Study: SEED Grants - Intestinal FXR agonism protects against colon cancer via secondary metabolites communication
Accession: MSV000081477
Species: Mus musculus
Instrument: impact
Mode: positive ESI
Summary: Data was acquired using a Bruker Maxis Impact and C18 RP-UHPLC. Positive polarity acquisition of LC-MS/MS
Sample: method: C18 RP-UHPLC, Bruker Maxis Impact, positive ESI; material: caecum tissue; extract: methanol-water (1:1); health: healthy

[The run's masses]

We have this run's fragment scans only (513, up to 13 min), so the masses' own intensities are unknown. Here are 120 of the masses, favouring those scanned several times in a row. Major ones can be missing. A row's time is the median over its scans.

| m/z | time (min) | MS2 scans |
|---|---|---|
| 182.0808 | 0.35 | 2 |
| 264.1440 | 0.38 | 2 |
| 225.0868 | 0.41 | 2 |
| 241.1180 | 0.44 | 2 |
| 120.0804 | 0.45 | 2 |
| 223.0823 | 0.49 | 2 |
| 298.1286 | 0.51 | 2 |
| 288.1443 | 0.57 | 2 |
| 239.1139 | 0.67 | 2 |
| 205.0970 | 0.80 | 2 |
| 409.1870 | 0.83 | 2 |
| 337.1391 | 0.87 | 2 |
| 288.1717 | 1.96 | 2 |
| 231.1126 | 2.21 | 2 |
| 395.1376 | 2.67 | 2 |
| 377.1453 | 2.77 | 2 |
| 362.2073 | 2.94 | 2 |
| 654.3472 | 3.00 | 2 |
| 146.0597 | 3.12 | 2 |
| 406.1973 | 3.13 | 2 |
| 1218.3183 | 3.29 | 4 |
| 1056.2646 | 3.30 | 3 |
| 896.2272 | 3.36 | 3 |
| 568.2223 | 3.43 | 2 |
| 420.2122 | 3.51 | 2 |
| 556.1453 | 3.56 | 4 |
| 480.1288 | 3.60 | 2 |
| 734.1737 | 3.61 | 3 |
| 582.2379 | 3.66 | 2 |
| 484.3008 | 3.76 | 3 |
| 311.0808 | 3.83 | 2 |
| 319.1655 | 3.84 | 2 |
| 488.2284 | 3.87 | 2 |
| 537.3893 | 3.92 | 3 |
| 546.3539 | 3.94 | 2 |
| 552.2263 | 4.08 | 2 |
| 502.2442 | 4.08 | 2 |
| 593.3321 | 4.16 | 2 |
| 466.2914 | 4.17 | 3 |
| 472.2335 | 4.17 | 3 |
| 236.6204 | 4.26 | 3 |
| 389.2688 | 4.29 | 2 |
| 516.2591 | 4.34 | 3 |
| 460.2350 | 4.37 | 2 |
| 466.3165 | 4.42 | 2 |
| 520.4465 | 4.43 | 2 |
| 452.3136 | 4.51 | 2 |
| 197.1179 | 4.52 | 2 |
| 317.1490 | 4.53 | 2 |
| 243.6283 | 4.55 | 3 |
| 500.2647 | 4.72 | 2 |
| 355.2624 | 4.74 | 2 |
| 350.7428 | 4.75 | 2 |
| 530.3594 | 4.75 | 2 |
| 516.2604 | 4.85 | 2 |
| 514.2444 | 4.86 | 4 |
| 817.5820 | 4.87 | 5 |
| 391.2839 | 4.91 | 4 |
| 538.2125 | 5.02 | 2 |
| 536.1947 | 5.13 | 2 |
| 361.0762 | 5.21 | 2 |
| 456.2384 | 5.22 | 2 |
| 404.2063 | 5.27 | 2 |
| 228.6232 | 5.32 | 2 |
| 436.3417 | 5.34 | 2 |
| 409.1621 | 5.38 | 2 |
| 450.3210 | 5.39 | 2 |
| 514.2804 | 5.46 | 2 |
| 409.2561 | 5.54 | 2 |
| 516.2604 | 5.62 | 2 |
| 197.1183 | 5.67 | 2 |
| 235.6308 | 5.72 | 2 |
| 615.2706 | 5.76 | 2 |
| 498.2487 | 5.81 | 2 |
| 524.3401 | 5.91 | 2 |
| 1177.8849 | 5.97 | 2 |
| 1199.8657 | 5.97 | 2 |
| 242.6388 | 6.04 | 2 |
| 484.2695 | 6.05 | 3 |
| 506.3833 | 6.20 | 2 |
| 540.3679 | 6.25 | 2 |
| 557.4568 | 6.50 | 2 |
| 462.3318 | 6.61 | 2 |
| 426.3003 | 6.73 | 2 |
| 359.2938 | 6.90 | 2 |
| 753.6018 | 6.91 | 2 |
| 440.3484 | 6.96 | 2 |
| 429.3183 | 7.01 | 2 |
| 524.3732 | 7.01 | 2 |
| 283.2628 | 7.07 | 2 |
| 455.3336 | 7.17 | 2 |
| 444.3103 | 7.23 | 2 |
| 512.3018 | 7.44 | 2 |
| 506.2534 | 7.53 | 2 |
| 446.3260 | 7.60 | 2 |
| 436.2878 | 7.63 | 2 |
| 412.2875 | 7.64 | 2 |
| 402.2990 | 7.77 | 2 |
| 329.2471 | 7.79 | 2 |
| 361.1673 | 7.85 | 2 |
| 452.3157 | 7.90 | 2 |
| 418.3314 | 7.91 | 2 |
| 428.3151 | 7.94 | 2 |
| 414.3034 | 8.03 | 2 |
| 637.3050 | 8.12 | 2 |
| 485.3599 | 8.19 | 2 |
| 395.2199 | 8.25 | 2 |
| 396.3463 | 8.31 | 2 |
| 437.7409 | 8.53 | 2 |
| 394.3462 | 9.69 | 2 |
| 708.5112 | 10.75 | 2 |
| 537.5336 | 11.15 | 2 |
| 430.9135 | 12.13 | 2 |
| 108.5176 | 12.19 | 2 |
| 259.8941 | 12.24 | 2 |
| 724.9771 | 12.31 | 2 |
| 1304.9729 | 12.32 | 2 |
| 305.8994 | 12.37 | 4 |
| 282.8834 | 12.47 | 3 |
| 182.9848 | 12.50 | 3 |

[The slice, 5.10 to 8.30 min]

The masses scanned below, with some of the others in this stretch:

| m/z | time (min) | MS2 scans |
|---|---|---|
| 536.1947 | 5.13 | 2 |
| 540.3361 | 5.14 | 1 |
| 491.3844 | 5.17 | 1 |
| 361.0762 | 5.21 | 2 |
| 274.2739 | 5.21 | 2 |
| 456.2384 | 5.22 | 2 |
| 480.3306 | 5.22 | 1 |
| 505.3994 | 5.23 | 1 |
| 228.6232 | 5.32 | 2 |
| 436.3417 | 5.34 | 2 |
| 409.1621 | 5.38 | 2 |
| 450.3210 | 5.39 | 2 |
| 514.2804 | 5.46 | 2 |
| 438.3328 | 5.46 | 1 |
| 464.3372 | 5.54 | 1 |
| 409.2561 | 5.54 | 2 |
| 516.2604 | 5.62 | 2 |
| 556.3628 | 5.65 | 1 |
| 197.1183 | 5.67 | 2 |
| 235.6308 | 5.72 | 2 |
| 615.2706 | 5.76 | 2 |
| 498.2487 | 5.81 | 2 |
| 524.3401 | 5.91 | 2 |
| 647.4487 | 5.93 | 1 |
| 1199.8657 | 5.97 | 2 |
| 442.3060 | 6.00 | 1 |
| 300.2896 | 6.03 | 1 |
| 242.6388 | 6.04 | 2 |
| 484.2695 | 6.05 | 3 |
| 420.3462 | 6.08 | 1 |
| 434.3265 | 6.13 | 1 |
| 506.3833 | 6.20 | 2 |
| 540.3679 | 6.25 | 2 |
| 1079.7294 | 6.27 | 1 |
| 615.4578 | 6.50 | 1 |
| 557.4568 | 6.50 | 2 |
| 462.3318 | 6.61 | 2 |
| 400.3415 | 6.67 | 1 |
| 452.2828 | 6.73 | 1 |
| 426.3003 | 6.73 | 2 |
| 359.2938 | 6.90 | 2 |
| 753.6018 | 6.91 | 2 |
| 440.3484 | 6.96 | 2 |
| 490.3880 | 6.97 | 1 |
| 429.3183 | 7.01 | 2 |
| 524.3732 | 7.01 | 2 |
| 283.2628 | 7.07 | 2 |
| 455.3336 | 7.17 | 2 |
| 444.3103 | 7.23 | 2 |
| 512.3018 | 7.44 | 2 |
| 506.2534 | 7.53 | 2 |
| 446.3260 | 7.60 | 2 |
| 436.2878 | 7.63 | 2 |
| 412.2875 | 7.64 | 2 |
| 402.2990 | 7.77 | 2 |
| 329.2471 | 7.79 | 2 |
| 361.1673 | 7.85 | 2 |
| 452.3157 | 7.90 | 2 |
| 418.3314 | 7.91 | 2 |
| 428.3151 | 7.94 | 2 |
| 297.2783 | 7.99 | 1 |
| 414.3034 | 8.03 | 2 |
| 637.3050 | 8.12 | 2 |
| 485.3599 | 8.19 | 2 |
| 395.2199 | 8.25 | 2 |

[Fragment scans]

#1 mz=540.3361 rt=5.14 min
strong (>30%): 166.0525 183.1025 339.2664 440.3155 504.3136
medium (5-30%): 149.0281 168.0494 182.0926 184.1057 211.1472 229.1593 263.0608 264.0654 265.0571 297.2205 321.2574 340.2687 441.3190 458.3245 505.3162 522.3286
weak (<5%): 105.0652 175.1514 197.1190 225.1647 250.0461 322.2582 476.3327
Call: C29H50NO6S+; most likely C29H49NO6S as [M+H]+. No structure assigned.
Peaks: 166.0525 C5H12NO3S+; 168.0494 C4H10NO6+; 175.1514 C10H23S+; 211.1472 C16H19+; 263.0608 C13H13NO3S+•; 297.2205 C21H29O+; 339.2664 C24H35O+; 440.3155 C28H42NO3+; 458.3245 C28H44NO4+; 504.3136 C29H46NO4S+
Structure candidates for C29H49NO6S [M+H]+, most likely first: CC(CCC(=O)NC(CCS(C)=O)C(=O)O)C1CCC2C3CCC4CC(O)CCC4(C)C3CC(O)C12C (in silico) 0.19; not listed 0.81

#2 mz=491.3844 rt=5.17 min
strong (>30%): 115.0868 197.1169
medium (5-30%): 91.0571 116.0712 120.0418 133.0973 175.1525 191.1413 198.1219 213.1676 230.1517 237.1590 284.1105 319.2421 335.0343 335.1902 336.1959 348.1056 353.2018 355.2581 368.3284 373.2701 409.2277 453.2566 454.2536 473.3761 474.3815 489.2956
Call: Tentative composition C29H51N2O4+.
Peaks: 115.0868 C5H11N2O+; 116.0712 C5H10NO2+; 133.0973 C5H13N2O2+; 197.1169 C11H17O3+; 237.1590 C13H21N2O2+; 355.2581 C19H35N2O4+; 474.3815 C29H50N2O3+•
Structure candidates, most likely first: CCC(C)C(NC(=O)CCC(C)C1CCC2C3C(O)CC4CNCCC4(C)C3CCC12C)C(=O)O as [M+H]+ 0.05; CC(CCC(=O)NCCCCC(=O)NO)C1CCC2C3C(O)CC4CCCCC4(C)C3CCC12C as [M+H]+ 0.04; CC(CCC(=O)NCCCC(N)C(=O)O)C1CCC2C3CCC4CC(O)CCC4(C)C3CCC12C as [M+H]+ (in silico) 0.04; Lithocholyl-proline, CC(CCC(=O)N1CCCC1C(=O)O)C1CCC2C3CCC4CC(O)CCC4(C)C3CCC12C as [M+NH4]+ 0.03; not listed 0.84

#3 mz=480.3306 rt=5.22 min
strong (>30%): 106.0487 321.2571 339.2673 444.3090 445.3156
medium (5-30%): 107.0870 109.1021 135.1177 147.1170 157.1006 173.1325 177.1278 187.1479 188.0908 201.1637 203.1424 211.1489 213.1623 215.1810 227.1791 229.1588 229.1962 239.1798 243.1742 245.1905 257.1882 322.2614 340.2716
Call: C27H46NO6+; most likely C27H45NO6 as [M+H]+. No structure assigned. Likely class: Steroids and steroid derivatives.
Peaks: 106.0487 C3H8NO3+; 147.1170 C11H15+; 157.1006 C12H13+; 173.1325 C13H17+; 177.1278 C12H17O+; 187.1479 C14H19+; 188.0908 C8H14NO4+; 201.1637 C15H21+; 203.1424 C14H19O+; 213.1623 C16H21+; 227.1791 C17H23+; 229.1588 C16H21O+; 239.1798 C18H23+; 243.1742 C17H23O+; 321.2571 C24H33+; 339.2673 C24H35O+; 444.3090 C27H42NO4+

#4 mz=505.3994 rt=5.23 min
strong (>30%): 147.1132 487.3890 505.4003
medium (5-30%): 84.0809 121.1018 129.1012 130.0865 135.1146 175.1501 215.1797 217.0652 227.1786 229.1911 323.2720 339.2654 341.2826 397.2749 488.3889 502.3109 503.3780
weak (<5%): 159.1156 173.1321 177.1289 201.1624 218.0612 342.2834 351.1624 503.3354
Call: C30H53N2O4+; most likely C30H52N2O4 as [M+H]+. No structure assigned. Likely class: Steroids and steroid derivatives.
Peaks: 84.0809 C5H10N+; 121.1018 C9H13+; 129.1012 C6H13N2O+; 130.0865 C6H12NO2+; 147.1132 C6H15N2O2+; 159.1156 C12H15+; 173.1321 C13H17+; 201.1624 C15H21+; 215.1797 C16H23+; 227.1786 C17H23+; 229.1911 C12H25N2O2+; 341.2826 C24H37O+; 487.3890 C30H51N2O3+; 505.4003 precursor
Structure candidates for C30H52N2O4 [M+H]+, most likely first: N-epsilon-Lithocholyllysine, CC(CCC(=O)NCCCCC(N)C(=O)O)C1CCC2C3CCC4CC(O)CCC4(C)C3CCC12C 0.09; CC(CCC(=O)NC(CCCCN)C(=O)O)C1CCC2C3CCC4CC(O)CCC4(C)C3CCC12C (in silico) 0.07; CC(CCC(=O)NC(CCCCN)C(=O)O)C1CCC2C3C(O)CC4CCCCC4(C)C3CCC12C (in silico) 0.04; not listed 0.80

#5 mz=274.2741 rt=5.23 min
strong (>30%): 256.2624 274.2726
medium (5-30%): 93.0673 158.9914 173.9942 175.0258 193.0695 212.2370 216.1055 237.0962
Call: The ion is C16H36NO2+.

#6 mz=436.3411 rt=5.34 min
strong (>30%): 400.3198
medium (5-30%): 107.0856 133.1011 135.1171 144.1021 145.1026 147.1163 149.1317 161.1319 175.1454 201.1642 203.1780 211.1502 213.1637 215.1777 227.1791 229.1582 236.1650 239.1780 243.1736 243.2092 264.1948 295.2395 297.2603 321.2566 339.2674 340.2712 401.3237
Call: C26H46NO4+; most likely C26H45NO4 as [M+H]+. No structure assigned. Likely class: Steroids and steroid derivatives.
Peaks: 107.0856 C8H11+; 133.1011 C10H13+; 135.1171 C10H15+; 144.1021 C7H14NO2+; 147.1163 C11H15+; 149.1317 C11H17+; 161.1319 C12H17+; 201.1642 C15H21+; 203.1780 C15H23+; 213.1637 C16H21+; 227.1791 C17H23+; 229.1582 C16H21O+; 239.1780 C18H23+; 243.2092 C18H27+; 264.1948 C16H26NO2+; 321.2566 C24H33+; 339.2674 C24H35O+; 400.3198 C26H42NO2+
Structure candidates for C26H45NO4 [M+H]+, most likely first: CC(CCC(=O)OCCN)C1CCC2C3CCC4CC(O)CCC4(C)C3CC(O)C12C (in silico) 0.21; not listed 0.79

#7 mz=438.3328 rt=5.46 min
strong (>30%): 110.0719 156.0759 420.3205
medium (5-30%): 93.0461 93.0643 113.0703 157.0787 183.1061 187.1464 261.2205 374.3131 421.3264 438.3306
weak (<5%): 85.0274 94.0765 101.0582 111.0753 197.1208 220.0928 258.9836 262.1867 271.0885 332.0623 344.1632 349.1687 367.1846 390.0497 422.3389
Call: C24H44N3O4+; most likely C24H43N3O4 as [M+H]+. No structure assigned.
Peaks: 85.0274 C4H5O2+; 110.0719 C5H8N3+; 113.0703 C5H9N2O+; 156.0759 C6H10N3O2+; 261.2205 C18H29O+; 420.3205 C24H42N3O3+; 438.3306 precursor

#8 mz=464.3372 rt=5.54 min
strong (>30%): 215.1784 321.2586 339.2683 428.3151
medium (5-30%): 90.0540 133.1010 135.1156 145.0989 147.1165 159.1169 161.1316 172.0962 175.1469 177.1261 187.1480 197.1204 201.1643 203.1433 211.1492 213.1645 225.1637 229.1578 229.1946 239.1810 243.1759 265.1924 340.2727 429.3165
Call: [M+H]+ of C27H45NO5: Ala-DCA, CC(NC(=O)CCC(C)C1CCC2C3CCC4CC(O)CCC4(C)C3CC(O)C12C)C(=O)O, or an isomer much like it. Likely class: Steroids and steroid derivatives.
Peaks: 90.0540 C3H8NO2+; 133.1010 C10H13+; 135.1156 C10H15+; 147.1165 C11H15+; 159.1169 C12H15+; 161.1316 C12H17+; 172.0962 C8H14NO3+; 175.1469 C13H19+; 177.1261 C12H17O+; 187.1480 C14H19+; 197.1204 C14H15N+•; 203.1433 C14H19O+; 215.1784 C16H23+; 225.1637 C17H21+; 229.1578 C16H21O+; 229.1946 C17H25+; 339.2683 C24H35O+; 428.3151 C27H42NO3+
Structure candidates for C27H45NO5 [M+H]+, most likely first: Ala-DCA, CC(NC(=O)CCC(C)C1CCC2C3CCC4CC(O)CCC4(C)C3CC(O)C12C)C(=O)O 0.16; CC(CCC(=O)N(C)CC(=O)O)C1CCC2C3C(O)CC4CCCCC4(C)C3CC(O)C12C 0.04; CC(CCC(=O)N(C)CC(=O)O)C1CCC2C3CCC4CC(O)CCC4(C)C3CC(O)C12C 0.03; not listed 0.77

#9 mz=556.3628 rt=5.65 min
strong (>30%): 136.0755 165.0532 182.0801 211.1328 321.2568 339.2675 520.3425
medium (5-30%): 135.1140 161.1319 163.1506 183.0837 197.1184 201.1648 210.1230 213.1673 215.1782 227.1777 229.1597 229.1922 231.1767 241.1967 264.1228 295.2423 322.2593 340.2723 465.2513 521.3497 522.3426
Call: C33H49NO6, [M+H]+: Tyr-DCA or an isomer (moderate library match). CC(CCC(=O)NC(Cc1ccc(O)cc1)C(=O)O)C1CCC2C3CCC4CC(O)CCC4(C)C3CC(O)C12C Alternative with the same formula: Tyr-HDCA (CC(CCC(=O)NC(Cc1ccc(O)cc1)C(=O)O)C1CCC2C3CC(O)C4CC(O)CCC4(C)C3CCC12C).
Peaks: 136.0755 C8H10NO+; 161.1319 C12H17+; 182.0801 C9H12NO3+; 215.1782 C16H23+; 264.1228 C14H18NO4+; 321.2568 C24H33+; 339.2675 C24H35O+; 520.3425 C33H46NO4+; 521.3497 C33H47NO4+•

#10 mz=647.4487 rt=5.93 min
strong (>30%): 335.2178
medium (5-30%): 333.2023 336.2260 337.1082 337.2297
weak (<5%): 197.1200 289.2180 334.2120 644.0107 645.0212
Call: The ion is C36H64NaO8+.
Peaks: 333.2023 C18H30NaO4+; 335.2178 C18H32NaO4+

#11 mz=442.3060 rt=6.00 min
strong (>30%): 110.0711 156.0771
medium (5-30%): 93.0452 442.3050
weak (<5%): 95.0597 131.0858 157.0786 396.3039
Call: Tentatively the lipid FA 20:4 amide of histidine (C26H39N3O3, [M+H]+).
Peaks: 93.0452 C5H5N2+; 95.0597 C5H7N2+; 110.0711 C5H8N3+; 131.0858 C10H11+; 156.0771 C6H10N3O2+; 442.3050 precursor

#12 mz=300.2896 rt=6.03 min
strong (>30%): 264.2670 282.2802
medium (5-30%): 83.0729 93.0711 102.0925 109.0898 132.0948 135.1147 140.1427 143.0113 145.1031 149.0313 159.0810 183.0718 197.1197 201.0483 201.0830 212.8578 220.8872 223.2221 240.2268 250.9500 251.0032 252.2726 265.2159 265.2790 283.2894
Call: C18H38NO2+; most likely C18H37NO2 as [M+H]+. No structure assigned.

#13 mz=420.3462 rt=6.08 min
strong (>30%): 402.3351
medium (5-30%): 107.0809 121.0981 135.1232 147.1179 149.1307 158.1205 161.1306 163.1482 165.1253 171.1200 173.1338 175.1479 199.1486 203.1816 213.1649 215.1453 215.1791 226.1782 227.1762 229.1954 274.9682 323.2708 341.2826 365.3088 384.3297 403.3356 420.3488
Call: The ion is C26H46NO3+.

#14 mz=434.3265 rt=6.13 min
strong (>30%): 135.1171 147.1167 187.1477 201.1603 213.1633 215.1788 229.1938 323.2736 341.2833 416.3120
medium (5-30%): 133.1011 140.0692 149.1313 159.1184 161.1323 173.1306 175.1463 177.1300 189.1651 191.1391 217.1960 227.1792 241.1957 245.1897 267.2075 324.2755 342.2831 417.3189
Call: The ion is C26H44NO4+. Likely class: Steroids and steroid derivatives.
Peaks: 133.1011 C10H13+; 135.1171 C10H15+; 147.1167 C11H15+; 149.1313 C11H17+; 161.1323 C12H17+; 187.1477 C14H19+; 213.1633 C16H21+; 215.1788 C16H23+; 227.1792 C17H23+; 229.1938 C17H25+; 245.1897 C17H25O+; 323.2736 C24H35+; 341.2833 C24H37O+

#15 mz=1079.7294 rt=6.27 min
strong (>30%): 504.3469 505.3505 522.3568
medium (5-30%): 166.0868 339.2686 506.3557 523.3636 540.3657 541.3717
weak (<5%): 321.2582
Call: The ion is C66H99N2O10+. Likely class: Steroids and steroid derivatives.
Peaks: 166.0868 C9H12NO2+; 339.2686 C24H35O+; 504.3469 C33H46NO3+

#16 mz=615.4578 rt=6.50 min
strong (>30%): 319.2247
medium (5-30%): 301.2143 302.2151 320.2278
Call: The ion is C36H64NaO6+.
Peaks: 301.2143 C20H29O2+; 319.2247 C18H32NaO3+

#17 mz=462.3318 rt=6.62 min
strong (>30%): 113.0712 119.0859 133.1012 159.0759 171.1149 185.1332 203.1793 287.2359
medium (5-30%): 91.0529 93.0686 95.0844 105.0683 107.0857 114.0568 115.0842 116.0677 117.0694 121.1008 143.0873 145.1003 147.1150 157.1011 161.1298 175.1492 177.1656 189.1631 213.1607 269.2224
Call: C26H44N3O4+; most likely C26H43N3O4 as [M+H]+. No structure assigned. Likely class: Carboxylic acids and derivatives.
Peaks: 95.0844 C7H11+; 107.0857 C8H11+; 113.0712 C5H9N2O+; 117.0694 C9H9+; 119.0859 C9H11+; 121.1008 C9H13+; 133.1012 C10H13+; 145.1003 C11H13+; 157.1011 C12H13+; 159.0759 C6H11N2O3+; 189.1631 C14H21+; 203.1793 C15H23+; 269.2224 C15H29N2O2+; 287.2359 C20H31O+

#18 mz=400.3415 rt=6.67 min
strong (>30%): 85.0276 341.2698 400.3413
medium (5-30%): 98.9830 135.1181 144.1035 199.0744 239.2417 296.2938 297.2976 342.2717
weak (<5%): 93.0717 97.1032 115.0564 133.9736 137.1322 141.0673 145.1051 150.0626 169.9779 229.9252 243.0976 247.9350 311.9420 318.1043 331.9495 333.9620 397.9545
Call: The ion is C23H46NO4+. Likely class: Fatty Acyls.
Peaks: 85.0276 C4H5O2+; 137.1322 C10H17+; 296.2938 C19H38NO+; 400.3413 precursor

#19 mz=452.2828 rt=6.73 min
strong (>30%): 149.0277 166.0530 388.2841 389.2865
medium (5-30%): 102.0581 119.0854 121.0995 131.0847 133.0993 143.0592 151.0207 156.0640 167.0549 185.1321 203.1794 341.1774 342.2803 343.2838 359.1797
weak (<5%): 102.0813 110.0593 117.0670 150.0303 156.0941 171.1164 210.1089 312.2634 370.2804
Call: C25H42NO4S+; most likely C25H41NO4S as [M+H]+. No structure assigned.
Peaks: 119.0854 C9H11+; 131.0847 C10H11+; 151.0207 C8H7OS+; 166.0530 C5H12NO3S+; 185.1321 C14H17+; 203.1794 C15H23+; 341.1774 C18H29O4S+; 343.2838 C20H39O4+; 388.2841 C24H38NO3+

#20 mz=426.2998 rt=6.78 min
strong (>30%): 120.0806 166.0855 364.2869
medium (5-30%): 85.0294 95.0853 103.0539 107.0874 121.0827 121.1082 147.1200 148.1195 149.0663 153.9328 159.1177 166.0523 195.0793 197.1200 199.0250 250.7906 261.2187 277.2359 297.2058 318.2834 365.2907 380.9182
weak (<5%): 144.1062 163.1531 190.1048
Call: Probably FA 18:3 amide of phenylalanine, C27H39NO3, as [M+H]+.

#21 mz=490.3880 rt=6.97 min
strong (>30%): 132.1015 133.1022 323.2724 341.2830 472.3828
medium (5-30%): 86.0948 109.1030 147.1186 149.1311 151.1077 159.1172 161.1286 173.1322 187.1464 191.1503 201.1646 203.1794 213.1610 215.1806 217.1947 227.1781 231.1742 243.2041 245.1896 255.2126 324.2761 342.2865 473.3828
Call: The ion is C30H52NO4+. A better scan would help confirm this.

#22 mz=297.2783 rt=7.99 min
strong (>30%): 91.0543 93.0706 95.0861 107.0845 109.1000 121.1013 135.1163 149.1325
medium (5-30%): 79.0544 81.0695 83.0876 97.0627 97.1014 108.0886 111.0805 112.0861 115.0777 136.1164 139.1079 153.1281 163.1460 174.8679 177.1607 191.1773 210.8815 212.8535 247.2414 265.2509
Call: C19H37O2+; most likely C19H36O2 as [M+H]+. No structure assigned. Likely class: Fatty Acyls.
Peaks: 79.0544 C6H7+; 81.0695 C6H9+; 91.0543 C7H7+; 93.0706 C7H9+; 95.0861 C7H11+; 97.1014 C7H13+; 107.0845 C8H11+; 109.1000 C8H13+; 111.0805 C7H11O+; 121.1013 C9H13+; 135.1163 C10H15+; 149.1325 C11H17+; 247.2414 C18H31+; 265.2509 C18H33O+

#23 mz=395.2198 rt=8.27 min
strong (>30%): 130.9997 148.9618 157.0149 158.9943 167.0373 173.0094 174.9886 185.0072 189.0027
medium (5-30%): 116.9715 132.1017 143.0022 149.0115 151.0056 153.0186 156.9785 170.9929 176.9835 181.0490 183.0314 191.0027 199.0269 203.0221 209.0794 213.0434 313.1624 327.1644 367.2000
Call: By mass alone: 132.1017 C6H14NO2+.

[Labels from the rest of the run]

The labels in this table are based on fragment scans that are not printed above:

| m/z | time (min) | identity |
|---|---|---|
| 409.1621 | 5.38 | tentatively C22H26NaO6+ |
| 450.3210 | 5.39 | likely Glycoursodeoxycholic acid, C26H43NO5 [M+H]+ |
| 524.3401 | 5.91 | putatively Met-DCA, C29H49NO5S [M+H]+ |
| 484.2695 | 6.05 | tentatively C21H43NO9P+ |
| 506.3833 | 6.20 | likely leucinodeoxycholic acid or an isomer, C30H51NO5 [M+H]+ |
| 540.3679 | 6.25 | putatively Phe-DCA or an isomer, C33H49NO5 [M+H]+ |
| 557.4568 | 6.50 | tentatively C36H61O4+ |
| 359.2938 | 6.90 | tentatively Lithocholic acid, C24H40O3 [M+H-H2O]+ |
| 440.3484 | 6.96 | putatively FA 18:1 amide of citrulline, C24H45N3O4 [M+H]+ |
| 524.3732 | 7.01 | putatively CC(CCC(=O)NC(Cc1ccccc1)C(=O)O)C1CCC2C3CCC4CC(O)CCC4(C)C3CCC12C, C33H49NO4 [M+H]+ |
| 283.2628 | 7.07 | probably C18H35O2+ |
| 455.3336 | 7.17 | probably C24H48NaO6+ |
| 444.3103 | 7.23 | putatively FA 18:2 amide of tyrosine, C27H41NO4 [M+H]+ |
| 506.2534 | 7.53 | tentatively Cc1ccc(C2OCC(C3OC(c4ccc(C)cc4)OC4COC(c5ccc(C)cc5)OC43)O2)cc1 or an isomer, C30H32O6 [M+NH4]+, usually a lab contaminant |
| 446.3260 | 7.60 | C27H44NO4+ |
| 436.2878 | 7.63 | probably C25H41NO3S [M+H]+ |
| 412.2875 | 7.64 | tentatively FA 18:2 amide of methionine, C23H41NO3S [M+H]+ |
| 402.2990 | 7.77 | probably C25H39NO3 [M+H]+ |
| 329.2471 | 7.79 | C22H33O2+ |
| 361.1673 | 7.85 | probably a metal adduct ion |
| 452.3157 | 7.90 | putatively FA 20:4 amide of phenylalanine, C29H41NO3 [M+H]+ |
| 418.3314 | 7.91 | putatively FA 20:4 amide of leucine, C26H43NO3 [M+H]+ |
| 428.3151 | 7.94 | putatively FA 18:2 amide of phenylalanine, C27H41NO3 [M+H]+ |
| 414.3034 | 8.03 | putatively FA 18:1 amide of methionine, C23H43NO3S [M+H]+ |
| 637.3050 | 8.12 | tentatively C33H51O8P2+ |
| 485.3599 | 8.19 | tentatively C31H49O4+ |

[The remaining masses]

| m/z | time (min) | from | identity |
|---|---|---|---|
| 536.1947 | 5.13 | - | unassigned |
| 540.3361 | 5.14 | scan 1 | probably C29H49NO6S [M+H]+ |
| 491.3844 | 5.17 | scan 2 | tentatively C29H51N2O4+ |
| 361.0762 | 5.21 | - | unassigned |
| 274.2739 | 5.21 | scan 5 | probably C16H36NO2+ |
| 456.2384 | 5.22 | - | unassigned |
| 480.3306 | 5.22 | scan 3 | probably C27H45NO6 [M+H]+ |
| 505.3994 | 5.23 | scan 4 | probably C30H52N2O4 [M+H]+ |
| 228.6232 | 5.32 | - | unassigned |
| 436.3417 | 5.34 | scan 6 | probably C26H45NO4 [M+H]+ |
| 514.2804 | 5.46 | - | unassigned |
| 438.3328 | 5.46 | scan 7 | probably C24H43N3O4 [M+H]+ |
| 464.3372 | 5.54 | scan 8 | Ala-DCA or an isomer, C27H45NO5 [M+H]+ |
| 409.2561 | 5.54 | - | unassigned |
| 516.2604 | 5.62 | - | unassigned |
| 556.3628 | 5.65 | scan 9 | tentatively Tyr-DCA or an isomer, C33H49NO6 [M+H]+ |
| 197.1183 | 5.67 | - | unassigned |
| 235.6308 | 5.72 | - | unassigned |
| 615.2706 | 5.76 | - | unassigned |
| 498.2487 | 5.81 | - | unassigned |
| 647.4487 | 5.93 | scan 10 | C36H64NaO8+ |
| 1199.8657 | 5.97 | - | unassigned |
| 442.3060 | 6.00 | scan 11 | tentatively FA 20:4 amide of histidine, C26H39N3O3 [M+H]+ |
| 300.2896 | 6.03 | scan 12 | probably C18H37NO2 [M+H]+ |
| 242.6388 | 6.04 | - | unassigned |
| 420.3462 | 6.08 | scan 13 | probably C26H46NO3+ |
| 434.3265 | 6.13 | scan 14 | C26H44NO4+ |
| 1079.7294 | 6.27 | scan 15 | C66H99N2O10+ |
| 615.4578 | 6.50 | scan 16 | C36H64NaO6+ |
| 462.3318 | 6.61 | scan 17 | probably C26H43N3O4 [M+H]+ |
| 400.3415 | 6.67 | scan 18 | C23H46NO4+ |
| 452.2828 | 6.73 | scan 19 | probably C25H41NO4S [M+H]+ |
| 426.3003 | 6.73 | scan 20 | likely FA 18:3 amide of phenylalanine, C27H39NO3 [M+H]+ |
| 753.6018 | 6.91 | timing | probably [2M+H]+ of the molecule that gives 359.2938 (tentatively Lithocholic acid) |
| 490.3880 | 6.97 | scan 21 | probably C30H52NO4+ |
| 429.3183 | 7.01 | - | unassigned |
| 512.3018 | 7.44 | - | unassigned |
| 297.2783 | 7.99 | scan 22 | probably C19H36O2 [M+H]+ |
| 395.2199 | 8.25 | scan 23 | unassigned |

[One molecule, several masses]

- At 6.90 min, 2 masses probably come from one molecule, tentatively Lithocholic acid (C24H40O3): 359.2938 [M+H-H2O]+ and 753.6018 [2M+H]+.